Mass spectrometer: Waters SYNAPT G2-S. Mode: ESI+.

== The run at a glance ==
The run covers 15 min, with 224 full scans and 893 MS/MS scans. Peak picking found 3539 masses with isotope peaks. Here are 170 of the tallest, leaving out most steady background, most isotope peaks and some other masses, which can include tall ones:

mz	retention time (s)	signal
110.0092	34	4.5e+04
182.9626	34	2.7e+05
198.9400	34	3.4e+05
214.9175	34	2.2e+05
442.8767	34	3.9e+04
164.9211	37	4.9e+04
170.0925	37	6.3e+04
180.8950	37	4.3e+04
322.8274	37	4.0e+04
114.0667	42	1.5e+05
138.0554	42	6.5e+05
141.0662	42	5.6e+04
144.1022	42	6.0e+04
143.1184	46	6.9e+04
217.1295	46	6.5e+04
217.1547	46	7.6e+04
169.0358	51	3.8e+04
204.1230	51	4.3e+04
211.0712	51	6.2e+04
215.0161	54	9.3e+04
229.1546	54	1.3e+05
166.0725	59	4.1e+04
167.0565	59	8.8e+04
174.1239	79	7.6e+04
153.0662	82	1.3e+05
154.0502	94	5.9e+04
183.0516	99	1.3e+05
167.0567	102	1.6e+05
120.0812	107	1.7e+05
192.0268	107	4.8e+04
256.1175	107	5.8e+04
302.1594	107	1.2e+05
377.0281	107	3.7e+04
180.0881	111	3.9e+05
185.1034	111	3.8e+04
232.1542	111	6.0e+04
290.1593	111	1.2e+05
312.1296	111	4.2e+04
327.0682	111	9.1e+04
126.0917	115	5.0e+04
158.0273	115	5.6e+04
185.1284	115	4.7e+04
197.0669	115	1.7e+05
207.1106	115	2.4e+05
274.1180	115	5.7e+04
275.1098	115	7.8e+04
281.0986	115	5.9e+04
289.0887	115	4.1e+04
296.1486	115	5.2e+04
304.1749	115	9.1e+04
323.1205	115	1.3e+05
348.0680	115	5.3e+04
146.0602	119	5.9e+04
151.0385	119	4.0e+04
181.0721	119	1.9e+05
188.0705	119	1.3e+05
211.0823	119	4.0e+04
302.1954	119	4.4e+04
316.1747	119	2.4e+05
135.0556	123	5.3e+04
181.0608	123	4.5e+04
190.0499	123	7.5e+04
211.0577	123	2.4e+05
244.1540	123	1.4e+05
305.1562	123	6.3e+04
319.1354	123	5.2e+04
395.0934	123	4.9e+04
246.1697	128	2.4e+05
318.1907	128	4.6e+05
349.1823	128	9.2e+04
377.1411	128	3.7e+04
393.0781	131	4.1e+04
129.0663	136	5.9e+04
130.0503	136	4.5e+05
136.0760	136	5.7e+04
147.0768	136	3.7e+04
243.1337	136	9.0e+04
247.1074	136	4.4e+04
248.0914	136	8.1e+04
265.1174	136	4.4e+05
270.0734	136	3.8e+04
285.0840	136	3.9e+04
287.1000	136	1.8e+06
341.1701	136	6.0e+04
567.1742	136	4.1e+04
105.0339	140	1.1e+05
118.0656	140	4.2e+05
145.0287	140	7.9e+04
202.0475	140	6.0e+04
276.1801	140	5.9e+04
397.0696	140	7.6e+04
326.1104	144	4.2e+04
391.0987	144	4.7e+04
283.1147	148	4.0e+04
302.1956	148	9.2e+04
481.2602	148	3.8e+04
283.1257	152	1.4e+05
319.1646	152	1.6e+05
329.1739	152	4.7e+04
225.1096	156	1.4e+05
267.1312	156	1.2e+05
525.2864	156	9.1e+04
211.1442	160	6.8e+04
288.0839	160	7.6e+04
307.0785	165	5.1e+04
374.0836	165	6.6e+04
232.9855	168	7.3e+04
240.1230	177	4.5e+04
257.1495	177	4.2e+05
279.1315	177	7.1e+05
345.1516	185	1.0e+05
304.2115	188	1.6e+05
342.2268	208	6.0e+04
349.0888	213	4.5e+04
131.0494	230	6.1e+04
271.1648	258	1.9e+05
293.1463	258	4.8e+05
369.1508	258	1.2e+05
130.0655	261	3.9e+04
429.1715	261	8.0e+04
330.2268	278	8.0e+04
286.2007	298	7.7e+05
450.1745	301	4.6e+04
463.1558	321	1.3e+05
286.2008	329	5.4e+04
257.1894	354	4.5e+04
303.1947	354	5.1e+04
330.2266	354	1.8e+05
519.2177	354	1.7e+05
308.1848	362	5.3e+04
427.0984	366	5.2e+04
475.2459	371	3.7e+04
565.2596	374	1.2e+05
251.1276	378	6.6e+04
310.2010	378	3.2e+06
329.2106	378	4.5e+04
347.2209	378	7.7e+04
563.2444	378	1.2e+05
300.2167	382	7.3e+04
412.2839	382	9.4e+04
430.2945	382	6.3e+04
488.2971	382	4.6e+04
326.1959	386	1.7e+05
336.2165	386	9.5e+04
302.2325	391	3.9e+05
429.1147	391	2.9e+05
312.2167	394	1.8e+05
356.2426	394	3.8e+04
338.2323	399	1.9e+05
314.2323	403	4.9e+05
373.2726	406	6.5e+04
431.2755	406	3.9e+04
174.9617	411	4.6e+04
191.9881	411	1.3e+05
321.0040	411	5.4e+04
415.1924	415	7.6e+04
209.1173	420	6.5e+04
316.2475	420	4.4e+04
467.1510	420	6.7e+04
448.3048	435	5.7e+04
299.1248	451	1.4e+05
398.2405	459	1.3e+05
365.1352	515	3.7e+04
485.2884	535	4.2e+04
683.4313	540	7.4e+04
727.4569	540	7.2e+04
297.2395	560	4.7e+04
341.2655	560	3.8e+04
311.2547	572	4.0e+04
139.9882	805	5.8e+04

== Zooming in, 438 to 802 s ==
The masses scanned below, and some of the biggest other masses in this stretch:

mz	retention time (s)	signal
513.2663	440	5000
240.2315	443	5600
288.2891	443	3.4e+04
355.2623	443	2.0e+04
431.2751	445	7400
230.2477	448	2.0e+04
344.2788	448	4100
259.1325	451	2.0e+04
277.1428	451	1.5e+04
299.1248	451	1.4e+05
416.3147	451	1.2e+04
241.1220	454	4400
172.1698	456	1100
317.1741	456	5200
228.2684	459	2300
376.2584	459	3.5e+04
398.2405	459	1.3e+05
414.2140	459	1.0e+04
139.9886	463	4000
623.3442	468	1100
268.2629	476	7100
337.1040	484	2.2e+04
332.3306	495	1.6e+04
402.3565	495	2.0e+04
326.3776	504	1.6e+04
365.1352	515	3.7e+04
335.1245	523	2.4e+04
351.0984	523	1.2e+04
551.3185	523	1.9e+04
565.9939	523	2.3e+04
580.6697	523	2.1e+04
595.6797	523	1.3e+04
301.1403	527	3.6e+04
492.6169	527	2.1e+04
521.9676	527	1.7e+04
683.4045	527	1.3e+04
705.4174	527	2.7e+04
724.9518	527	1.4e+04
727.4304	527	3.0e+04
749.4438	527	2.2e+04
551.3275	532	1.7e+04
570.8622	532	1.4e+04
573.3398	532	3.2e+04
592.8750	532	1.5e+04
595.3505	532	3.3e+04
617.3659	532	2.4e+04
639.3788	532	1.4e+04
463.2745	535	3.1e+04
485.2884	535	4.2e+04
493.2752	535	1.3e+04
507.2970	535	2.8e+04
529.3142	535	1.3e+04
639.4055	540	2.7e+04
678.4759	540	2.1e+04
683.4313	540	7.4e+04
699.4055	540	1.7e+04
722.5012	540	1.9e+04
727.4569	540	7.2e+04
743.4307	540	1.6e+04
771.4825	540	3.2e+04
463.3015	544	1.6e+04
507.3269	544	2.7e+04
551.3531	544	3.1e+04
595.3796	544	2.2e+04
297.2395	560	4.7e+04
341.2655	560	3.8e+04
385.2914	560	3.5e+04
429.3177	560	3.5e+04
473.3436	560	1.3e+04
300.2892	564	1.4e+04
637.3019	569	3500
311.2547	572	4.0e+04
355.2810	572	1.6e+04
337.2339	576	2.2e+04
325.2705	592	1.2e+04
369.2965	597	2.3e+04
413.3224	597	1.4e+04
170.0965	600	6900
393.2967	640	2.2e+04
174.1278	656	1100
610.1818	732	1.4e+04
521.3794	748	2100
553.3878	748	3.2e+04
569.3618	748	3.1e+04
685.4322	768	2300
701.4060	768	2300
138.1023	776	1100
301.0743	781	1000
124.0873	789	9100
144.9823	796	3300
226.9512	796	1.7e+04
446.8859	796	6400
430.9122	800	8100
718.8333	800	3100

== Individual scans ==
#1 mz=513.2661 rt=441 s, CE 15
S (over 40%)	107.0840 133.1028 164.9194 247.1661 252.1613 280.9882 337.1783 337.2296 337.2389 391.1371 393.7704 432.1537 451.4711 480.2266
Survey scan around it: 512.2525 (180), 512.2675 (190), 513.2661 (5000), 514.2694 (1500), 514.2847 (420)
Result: Best ion formula, uncertain: C24H42NaO10+. A better scan would help confirm this. Much of the strong signal is not assigned to this ion.

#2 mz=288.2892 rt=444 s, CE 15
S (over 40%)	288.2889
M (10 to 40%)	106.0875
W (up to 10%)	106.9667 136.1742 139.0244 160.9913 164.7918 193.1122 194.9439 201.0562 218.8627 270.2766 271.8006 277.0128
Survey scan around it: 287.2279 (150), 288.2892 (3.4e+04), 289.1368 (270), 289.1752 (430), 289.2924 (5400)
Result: Best ion formula, uncertain: C17H38NO2+.

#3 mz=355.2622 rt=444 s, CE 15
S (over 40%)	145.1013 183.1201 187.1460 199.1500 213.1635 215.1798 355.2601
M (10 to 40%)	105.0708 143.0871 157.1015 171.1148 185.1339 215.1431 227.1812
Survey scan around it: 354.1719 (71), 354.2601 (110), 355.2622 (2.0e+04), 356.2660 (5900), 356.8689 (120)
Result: The ion is C24H35O2+. Confidence 0.91.
Peak assignments: m/z 105.0708 C8H9+; m/z 145.1013 C11H13+; m/z 157.1015 C12H13+; m/z 185.1339 C14H17+; m/z 199.1500 C15H19+; m/z 213.1635 C16H21+; m/z 215.1431 C15H19O+; m/z 215.1798 C16H23+; m/z 227.1812 C17H23+; m/z 355.2601 C24H35O2+ precursor

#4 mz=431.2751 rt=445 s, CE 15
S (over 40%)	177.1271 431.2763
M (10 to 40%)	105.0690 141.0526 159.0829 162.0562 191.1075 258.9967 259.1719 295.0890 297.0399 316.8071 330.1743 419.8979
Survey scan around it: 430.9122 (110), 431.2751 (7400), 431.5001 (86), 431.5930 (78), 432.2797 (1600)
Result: Unassigned.

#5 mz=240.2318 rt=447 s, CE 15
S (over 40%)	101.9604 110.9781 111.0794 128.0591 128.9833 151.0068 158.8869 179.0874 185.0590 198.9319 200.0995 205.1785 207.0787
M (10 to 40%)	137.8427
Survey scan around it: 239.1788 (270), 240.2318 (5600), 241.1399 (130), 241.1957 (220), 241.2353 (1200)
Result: The ion is C15H30NO+. A better scan would help confirm this. Much of the strong signal is not assigned to this ion.

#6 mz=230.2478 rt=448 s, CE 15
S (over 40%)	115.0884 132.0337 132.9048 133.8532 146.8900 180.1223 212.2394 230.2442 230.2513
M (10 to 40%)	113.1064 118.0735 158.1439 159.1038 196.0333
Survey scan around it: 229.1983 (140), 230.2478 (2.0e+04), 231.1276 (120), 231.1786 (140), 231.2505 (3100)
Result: Best ion formula, uncertain: C14H32NO+. Much of the strong signal is not assigned to this ion.

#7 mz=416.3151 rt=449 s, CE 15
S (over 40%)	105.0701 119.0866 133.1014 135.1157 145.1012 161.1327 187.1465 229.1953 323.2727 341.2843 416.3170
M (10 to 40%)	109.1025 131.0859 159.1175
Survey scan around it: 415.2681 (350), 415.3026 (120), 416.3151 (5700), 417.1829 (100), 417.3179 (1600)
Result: [M+H-H2O]+ of C26H43NO4; a weak lead is Glycolithocholic acid, CC(CCC(=O)NCC(=O)O)C1CCC2C3CCC4CC(O)CCC4(C)C3CCC12C or something close to it. Confidence 0.68. Class: Steroids and steroid derivatives.
Peak assignments: m/z 105.0701 C8H9+; m/z 109.1025 C8H13+; m/z 119.0866 C9H11+; m/z 131.0859 C10H11+; m/z 133.1014 C10H13+; m/z 135.1157 C10H15+; m/z 145.1012 C11H13+; m/z 159.1175 C12H15+; m/z 161.1327 C12H17+; m/z 229.1953 C17H25+; m/z 323.2727 C24H35+ (C2H7NO3 lost); m/z 341.2843 C24H37O+ (C2H5NO2 lost); m/z 416.3170 C26H42NO3+ precursor

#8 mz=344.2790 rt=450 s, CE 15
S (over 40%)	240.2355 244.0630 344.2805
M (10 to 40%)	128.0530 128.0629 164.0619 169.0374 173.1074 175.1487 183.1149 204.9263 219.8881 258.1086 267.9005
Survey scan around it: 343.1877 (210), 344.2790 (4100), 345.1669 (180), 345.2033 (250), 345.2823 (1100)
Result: Best ion formula, uncertain: C19H38NO4+. A better scan would help confirm this. Much of the strong signal is not assigned to this ion.

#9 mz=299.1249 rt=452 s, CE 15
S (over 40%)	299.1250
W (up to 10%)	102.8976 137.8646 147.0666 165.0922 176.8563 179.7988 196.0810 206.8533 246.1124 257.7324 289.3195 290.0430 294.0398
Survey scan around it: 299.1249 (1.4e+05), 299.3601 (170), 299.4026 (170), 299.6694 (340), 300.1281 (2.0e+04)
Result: Best ion formula, uncertain: C16H20NaO4+. Another ion of the same compound would help confirm this.

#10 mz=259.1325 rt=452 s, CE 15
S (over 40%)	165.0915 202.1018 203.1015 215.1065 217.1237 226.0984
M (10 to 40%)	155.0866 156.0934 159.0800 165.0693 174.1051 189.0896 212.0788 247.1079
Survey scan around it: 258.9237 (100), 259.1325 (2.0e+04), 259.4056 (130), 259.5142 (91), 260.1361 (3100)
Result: Best ion formula, uncertain: C16H19O3+. Confidence 0.84.
Peak assignments: m/z 155.0866 C12H11+; m/z 159.0800 C11H11O+; m/z 165.0693 C13H9+; m/z 165.0915 C10H13O2+ (C6H6O lost); m/z 189.0896 C12H13O2+ (C4H6O lost); m/z 215.1065 C14H15O2+ (C2H4O lost); m/z 217.1237 C14H17O2+ (C2H2O lost)

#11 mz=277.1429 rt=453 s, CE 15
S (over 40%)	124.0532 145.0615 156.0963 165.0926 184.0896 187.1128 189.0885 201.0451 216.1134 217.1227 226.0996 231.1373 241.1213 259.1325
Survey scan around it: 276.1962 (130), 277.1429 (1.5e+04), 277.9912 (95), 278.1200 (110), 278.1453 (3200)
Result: The ion is C16H21O4+. Confidence 0.91.
Possible structures for C16H20O4 [M+H]+ (probability): CC1=C(C)C(=O)C(CCC2(C)CCC(=O)O2)=C(C)C1=O, p=0.14; none of these, p=0.86
Peak assignments: m/z 165.0926 C10H13O2+; m/z 187.1128 C13H15O+ (C3H6O3 lost); m/z 217.1227 C14H17O2+ (C2H4O2 lost); m/z 231.1373 C15H19O2+ (CH2O2 lost); m/z 241.1213 C16H17O2+ (2 H2O lost); m/z 259.1325 C16H19O3+ (H2O lost)

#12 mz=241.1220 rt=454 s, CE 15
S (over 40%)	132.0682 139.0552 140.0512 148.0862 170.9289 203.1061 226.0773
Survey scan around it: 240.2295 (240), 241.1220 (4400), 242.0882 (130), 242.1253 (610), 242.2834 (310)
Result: The ion is C16H17O2+. Another ion of the same compound would help confirm this. Much of the strong signal is not assigned to this ion.

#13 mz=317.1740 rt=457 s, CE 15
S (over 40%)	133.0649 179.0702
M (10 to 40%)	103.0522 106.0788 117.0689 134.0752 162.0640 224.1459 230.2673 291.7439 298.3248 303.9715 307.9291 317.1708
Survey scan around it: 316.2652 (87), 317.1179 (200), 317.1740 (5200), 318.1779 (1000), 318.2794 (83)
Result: Best ion formula, uncertain: C19H25O4+. A better scan would help confirm this. Much of the strong signal is not assigned to this ion.

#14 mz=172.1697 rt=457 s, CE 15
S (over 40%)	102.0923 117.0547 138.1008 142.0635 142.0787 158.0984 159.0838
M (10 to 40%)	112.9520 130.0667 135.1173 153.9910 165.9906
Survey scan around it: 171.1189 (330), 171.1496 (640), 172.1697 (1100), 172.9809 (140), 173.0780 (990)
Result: Small ions: 102.0923 C5H12NO+. The spectrum may be mixed.

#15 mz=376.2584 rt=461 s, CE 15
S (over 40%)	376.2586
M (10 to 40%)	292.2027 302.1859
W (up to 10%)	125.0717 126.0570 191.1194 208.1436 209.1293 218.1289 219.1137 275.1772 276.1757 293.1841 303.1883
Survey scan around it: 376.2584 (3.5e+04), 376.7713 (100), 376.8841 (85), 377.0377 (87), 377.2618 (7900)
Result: Tentatively CC(C)(C)C(=O)Nc1cc(NC(=O)C(C)(C)C)cc(NC(=O)C(C)(C)C)c1 (C21H33N3O3, [M+H]+). Confidence 0.69. Class: Benzene and substituted derivatives.
Possible structures for C21H33N3O3 [M+H]+ (probability): CC(C)(C)C(=O)Nc1cc(NC(=O)C(C)(C)C)cc(NC(=O)C(C)(C)C)c1, p=0.69; none of these, p=0.31
Peak assignments: m/z 125.0717 C6H9N2O+; m/z 191.1194 C11H15N2O+; m/z 208.1436 C11H18N3O+; m/z 209.1293 C11H17N2O2+; m/z 218.1289 C12H16N3O+; m/z 219.1137 C12H15N2O2+; m/z 275.1772 C16H23N2O2+; m/z 276.1757 C20H22N+; m/z 292.2027 C16H26N3O2+ (C5H8O lost); m/z 293.1841 C16H25N2O3+ (C5H9N lost); m/z 302.1859 C17H24N3O2+ (C4H10O lost); m/z 376.2586 C21H34N3O3+ precursor

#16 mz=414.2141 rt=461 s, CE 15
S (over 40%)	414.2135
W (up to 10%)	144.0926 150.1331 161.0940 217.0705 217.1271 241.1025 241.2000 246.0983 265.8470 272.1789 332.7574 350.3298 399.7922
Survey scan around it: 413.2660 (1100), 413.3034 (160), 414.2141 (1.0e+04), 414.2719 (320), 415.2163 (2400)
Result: Comes out with scan 15, and together they fit one molecule, C21H33N3O3, as [M+H]+ there and [M+K]+ here. The ion is then C21H33KN3O3+.

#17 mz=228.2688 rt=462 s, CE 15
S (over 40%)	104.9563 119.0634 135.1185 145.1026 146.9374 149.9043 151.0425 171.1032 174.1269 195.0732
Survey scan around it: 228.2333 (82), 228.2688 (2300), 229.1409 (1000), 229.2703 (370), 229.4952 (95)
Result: Best ion formula, uncertain: C15H34N+. Much of the strong signal is not assigned to this ion.

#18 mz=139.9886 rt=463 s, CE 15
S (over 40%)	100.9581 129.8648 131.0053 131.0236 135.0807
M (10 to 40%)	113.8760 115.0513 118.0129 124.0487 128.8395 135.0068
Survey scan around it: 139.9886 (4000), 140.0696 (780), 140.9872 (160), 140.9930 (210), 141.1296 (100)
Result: Likely inorganic or metal-containing ion. A better scan would help confirm this. Confidence 0.78.

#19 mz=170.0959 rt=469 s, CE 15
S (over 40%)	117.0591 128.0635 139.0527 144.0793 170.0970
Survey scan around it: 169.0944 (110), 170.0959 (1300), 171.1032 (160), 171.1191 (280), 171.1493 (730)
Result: The ion is C12H12N+. A better scan would help confirm this. Much of the strong signal is not assigned to this ion. The spectrum may be mixed.

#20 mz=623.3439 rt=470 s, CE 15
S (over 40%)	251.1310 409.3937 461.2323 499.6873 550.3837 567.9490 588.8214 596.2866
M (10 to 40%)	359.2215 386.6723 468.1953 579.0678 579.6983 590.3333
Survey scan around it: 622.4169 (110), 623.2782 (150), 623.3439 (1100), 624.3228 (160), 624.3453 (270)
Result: The ion is C33H51O11+. A better scan would help confirm this. Much of the strong signal is not assigned to this ion.

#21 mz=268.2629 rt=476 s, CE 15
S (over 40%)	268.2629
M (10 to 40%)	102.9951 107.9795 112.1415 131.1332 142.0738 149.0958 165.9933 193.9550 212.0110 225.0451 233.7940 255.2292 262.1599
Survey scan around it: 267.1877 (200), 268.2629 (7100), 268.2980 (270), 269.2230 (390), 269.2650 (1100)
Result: Best ion formula, uncertain: C17H34NO+. Possibly formed in the source. Much of the strong signal is not assigned to this ion.

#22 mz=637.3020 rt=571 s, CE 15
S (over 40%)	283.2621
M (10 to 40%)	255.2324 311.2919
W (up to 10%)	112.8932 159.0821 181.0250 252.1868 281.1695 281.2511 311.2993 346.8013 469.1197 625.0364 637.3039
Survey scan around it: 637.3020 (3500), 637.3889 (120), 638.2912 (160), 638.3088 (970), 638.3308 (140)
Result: C32H39F2N8O4+ fits the precursor's mass; [M+H]+ of C32H38F2N8O4. Structure not assigned.
Peak assignments: m/z 159.0821 C8H12FO2+; m/z 181.0250 C7H5N2O4+; m/z 255.2324 C16H31O2+; m/z 469.1197 C20H15F2N8O4+; m/z 637.3039 C32H39F2N8O4+ precursor

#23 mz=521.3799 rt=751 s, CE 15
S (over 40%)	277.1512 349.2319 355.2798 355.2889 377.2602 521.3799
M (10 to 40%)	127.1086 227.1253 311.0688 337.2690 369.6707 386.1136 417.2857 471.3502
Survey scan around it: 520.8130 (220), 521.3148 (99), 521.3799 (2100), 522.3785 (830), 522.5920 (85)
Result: Best ion formula, uncertain: C29H54NaO6+. A better scan would help confirm this. Much of the strong signal is not assigned to this ion.

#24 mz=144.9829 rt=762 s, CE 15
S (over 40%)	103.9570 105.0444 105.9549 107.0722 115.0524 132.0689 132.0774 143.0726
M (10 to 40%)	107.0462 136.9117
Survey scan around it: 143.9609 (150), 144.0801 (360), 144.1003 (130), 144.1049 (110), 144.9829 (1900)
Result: Best ion formula, uncertain: C5H2N2NaS+. A better scan would help confirm this. Much of the strong signal is not assigned to this ion.

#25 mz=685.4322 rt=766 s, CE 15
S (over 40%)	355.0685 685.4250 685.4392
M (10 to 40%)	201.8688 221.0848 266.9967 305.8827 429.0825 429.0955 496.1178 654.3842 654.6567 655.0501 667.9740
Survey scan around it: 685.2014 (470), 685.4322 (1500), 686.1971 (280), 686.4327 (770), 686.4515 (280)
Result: The ion is C42H63NaO4P+. Another ion of the same compound would help confirm this. Much of the strong signal is not assigned to this ion. The spectrum may be mixed.

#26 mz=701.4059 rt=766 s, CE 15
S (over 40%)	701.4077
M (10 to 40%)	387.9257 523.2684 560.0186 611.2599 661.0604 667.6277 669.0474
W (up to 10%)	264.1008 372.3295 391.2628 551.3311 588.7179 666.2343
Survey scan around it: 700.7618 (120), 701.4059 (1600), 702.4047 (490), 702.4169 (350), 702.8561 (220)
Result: Best ion formula, uncertain: C42H63KO4P+. Another ion of the same compound would help confirm this. Much of the strong signal is not assigned to this ion.

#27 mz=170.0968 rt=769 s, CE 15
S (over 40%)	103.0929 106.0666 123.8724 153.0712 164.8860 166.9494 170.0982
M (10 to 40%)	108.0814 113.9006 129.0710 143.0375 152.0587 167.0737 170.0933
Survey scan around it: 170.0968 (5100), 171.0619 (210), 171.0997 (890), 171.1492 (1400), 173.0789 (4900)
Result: Best ion formula, uncertain: C12H12N+. A better scan would help confirm this. Much of the strong signal is not assigned to this ion.

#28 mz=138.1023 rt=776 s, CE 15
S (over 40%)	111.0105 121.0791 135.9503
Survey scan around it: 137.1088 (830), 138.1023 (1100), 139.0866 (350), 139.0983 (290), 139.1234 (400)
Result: Best ion formula, uncertain: C7H12N3+. The spectrum may be mixed.

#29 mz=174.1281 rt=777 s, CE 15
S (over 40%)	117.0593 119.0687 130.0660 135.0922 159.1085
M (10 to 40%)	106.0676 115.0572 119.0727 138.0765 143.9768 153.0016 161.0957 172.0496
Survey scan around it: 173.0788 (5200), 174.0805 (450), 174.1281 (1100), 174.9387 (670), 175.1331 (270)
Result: Best ion formula, uncertain: C12H16N+. A better scan would help confirm this. Much of the strong signal is not assigned to this ion. The spectrum may be mixed.

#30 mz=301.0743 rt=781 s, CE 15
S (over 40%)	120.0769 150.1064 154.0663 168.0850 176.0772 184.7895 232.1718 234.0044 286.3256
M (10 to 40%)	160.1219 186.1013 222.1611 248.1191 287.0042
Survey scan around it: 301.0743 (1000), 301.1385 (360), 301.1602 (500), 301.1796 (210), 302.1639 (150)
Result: The ion is C18H15NaOP+. Another ion of the same compound would help confirm this. Much of the strong signal is not assigned to this ion. The spectrum may be mixed.

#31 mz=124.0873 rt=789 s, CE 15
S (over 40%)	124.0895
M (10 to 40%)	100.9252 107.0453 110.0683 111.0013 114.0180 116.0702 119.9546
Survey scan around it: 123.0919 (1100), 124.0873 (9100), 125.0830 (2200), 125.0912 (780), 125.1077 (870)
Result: Best ion formula, uncertain: C6H10N3+. A better scan would help confirm this.

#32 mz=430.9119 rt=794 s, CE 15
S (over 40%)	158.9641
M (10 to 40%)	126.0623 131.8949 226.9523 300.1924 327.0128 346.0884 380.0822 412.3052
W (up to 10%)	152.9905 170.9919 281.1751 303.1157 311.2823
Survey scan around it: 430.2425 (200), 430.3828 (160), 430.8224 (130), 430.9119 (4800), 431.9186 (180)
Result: Likely salt cluster ion. A better scan would help confirm this. Confidence 0.89.

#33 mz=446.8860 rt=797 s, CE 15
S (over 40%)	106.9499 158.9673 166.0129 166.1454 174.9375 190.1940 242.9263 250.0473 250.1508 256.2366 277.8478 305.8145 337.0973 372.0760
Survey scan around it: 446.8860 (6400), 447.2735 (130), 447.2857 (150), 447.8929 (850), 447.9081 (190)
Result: Likely inorganic or metal-containing ion. A better scan would help confirm this. Confidence 0.78.

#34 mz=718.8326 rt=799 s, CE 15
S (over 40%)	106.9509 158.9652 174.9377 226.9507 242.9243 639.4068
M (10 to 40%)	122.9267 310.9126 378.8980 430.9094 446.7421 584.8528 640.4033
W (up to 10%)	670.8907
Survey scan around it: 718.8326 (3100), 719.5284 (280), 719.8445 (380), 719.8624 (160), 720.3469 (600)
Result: Likely salt cluster ion: C10H10O20Na10K+. A better scan would help confirm this. Confidence 0.80.

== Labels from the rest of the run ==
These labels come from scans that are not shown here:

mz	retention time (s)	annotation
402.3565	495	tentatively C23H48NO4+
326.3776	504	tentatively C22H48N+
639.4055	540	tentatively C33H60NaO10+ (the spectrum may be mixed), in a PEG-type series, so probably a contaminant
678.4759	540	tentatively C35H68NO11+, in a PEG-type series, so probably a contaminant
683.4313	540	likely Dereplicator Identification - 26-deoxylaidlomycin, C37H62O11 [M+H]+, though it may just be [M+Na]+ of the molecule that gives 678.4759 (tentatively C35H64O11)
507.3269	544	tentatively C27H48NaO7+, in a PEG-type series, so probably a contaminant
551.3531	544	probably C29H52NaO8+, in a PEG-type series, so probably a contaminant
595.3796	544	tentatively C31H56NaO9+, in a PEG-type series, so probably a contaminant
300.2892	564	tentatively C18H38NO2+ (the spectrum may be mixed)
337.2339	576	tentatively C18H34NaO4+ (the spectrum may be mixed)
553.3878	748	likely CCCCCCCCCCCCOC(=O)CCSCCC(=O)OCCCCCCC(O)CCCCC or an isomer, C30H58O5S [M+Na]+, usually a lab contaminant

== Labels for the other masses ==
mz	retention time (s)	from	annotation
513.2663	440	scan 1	tentatively C24H42NaO10+ (the spectrum may be mixed)
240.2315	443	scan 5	probably C15H30NO+ (the spectrum may be mixed)
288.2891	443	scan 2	tentatively C17H38NO2+
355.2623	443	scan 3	C24H35O2+
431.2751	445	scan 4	not assigned
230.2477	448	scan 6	tentatively C14H32NO+ (the spectrum may be mixed)
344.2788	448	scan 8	tentatively C19H38NO4+ (the spectrum may be mixed)
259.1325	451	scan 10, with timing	C16H19O3+, probably an in-source fragment of the molecule that gives 277.1428 (C16H21O4+)
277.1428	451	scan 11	C16H21O4+
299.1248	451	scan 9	tentatively C16H20NaO4+
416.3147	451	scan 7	tentatively Glycolithocholic acid or an isomer, C26H43NO4 [M+H-H2O]+
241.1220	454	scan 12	probably C16H17O2+ (the spectrum may be mixed)
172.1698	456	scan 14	not assigned
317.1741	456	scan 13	tentatively C19H25O4+ (the spectrum may be mixed)
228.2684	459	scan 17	tentatively C15H34N+ (the spectrum may be mixed)
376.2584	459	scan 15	tentatively CC(C)(C)C(=O)Nc1cc(NC(=O)C(C)(C)C)cc(NC(=O)C(C)(C)C)c1, C21H33N3O3 [M+H]+, usually a lab contaminant
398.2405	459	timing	probably [M+Na]+ of the molecule that gives 376.2584 (C21H33N3O3), usually a lab contaminant
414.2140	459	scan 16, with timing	probably [M+K]+ of the molecule that gives 376.2584 (C21H33N3O3), usually a lab contaminant
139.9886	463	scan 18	probably an inorganic or metal-containing ion
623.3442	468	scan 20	probably C33H51O11+ (the spectrum may be mixed)
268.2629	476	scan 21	tentatively C17H34NO+ (the spectrum may be mixed)
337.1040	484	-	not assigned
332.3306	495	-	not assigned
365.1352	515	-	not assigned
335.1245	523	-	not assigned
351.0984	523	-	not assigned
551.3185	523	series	likely a PEG-type polymer or detergent, one of a series with steps of C2H4O
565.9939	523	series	likely a PEG-type polymer or detergent, one of a series with steps of C2H4O
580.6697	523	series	likely a PEG-type polymer or detergent, one of a series with steps of C2H4O
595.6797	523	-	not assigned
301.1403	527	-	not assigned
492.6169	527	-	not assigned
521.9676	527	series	likely a PEG-type polymer or detergent, one of a series with steps of C2H4O
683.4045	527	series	likely a PEG-type polymer or detergent, one of a series with steps of C2H4O
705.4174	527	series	likely a PEG-type polymer or detergent, one of a series with steps of C2H4O
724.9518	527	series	likely a PEG-type polymer or detergent, one of a series with steps of C2H4O
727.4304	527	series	likely a PEG-type polymer or detergent, one of a series with steps of C2H4O
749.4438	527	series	likely a PEG-type polymer or detergent, one of a series with steps of C2H4O
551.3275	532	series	likely a PEG-type polymer or detergent, one of a series with steps of C2H4O
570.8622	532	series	likely a PEG-type polymer or detergent, one of a series with steps of C2H4O
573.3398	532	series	likely a PEG-type polymer or detergent, one of a series with steps of C2H4O
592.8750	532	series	likely a PEG-type polymer or detergent, one of a series with steps of C2H4O
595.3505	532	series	likely a PEG-type polymer or detergent, one of a series with steps of C2H4O
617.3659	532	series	likely a PEG-type polymer or detergent, one of a series with steps of C2H4O
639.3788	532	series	likely a PEG-type polymer or detergent, one of a series with steps of C2H4O
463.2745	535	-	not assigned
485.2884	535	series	likely a PEG-type polymer or detergent, one of a series with steps of C2H4O
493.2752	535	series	likely a PEG-type polymer or detergent, one of a series with steps of C2H4O
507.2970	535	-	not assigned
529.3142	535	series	likely a PEG-type polymer or detergent, one of a series with steps of C2H4O
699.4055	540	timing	probably [M+K]+ of the molecule that gives 678.4759 (tentatively C35H64O11), in a PEG-type series, so probably a contaminant
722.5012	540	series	likely a PEG-type polymer or detergent, one of a series with steps of C2H4O
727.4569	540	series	likely a PEG-type polymer or detergent, one of a series with steps of C2H4O
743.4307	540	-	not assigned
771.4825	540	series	likely a PEG-type polymer or detergent, one of a series with steps of C2H4O
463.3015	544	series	likely a PEG-type polymer or detergent, one of a series with steps of C2H4O
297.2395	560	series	likely a PEG-type polymer or detergent, one of a series with steps of C2H4O
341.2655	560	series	likely a PEG-type polymer or detergent, one of a series with steps of C2H4O
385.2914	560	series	likely a PEG-type polymer or detergent, one of a series with steps of C2H4O
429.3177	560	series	likely a PEG-type polymer or detergent, one of a series with steps of C2H4O
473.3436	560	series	likely a PEG-type polymer or detergent, one of a series with steps of C2H4O
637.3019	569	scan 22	probably C32H38F2N8O4 [M+H]+
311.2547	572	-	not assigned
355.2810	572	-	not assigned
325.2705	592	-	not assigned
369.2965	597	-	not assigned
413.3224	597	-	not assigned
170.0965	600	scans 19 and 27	probably C12H12N+ (the spectrum may be mixed)
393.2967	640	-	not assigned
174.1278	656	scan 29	tentatively C12H16N+ (the spectrum may be mixed)
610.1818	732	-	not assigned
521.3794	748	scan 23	tentatively C29H54NaO6+ (the spectrum may be mixed)
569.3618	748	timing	probably [M+K]+ of the molecule that gives 553.3878 (likely CCCCCCCCCCCCOC(=O)CCSCCC(=O)OCCCCCCC(O)CCCCC or an isomer), usually a lab contaminant
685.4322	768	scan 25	probably C42H63NaO4P+ (the spectrum may be mixed)
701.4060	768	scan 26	tentatively C42H63KO4P+ (the spectrum may be mixed)
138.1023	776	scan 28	tentatively C7H12N3+ (the spectrum may be mixed)
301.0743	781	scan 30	probably C18H15NaOP+ (the spectrum may be mixed)
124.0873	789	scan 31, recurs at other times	tentatively C6H10N3+ (perhaps background, or a peak's tail)
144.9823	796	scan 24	tentatively C5H2N2NaS+ (the spectrum may be mixed)
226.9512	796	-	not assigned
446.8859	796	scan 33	probably an inorganic or metal-containing ion
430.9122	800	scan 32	probably a salt cluster ion
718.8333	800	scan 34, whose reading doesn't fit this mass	not assigned

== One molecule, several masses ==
- At 459 s, 3 masses probably come from one molecule, tentatively CC(C)(C)C(=O)Nc1cc(NC(=O)C(C)(C)C)cc(NC(=O)C(C)(C)C)c1 (C21H33N3O3), usually a lab contaminant: 376.2584 [M+H]+, 398.2405 [M+Na]+ and 414.2140 [M+K]+.
- At 540 s, 2 masses probably come from one molecule, C35H64O11, in a PEG-type series, so probably a contaminant: 678.4759 [M+NH4]+ and 699.4055 [M+K]+.
- At 748 s, 2 masses probably come from one molecule, likely CCCCCCCCCCCCOC(=O)CCSCCC(=O)OCCCCCCC(O)CCCCC or an isomer (C30H58O5S), usually a lab contaminant: 553.3878 [M+Na]+ and 569.3618 [M+K]+.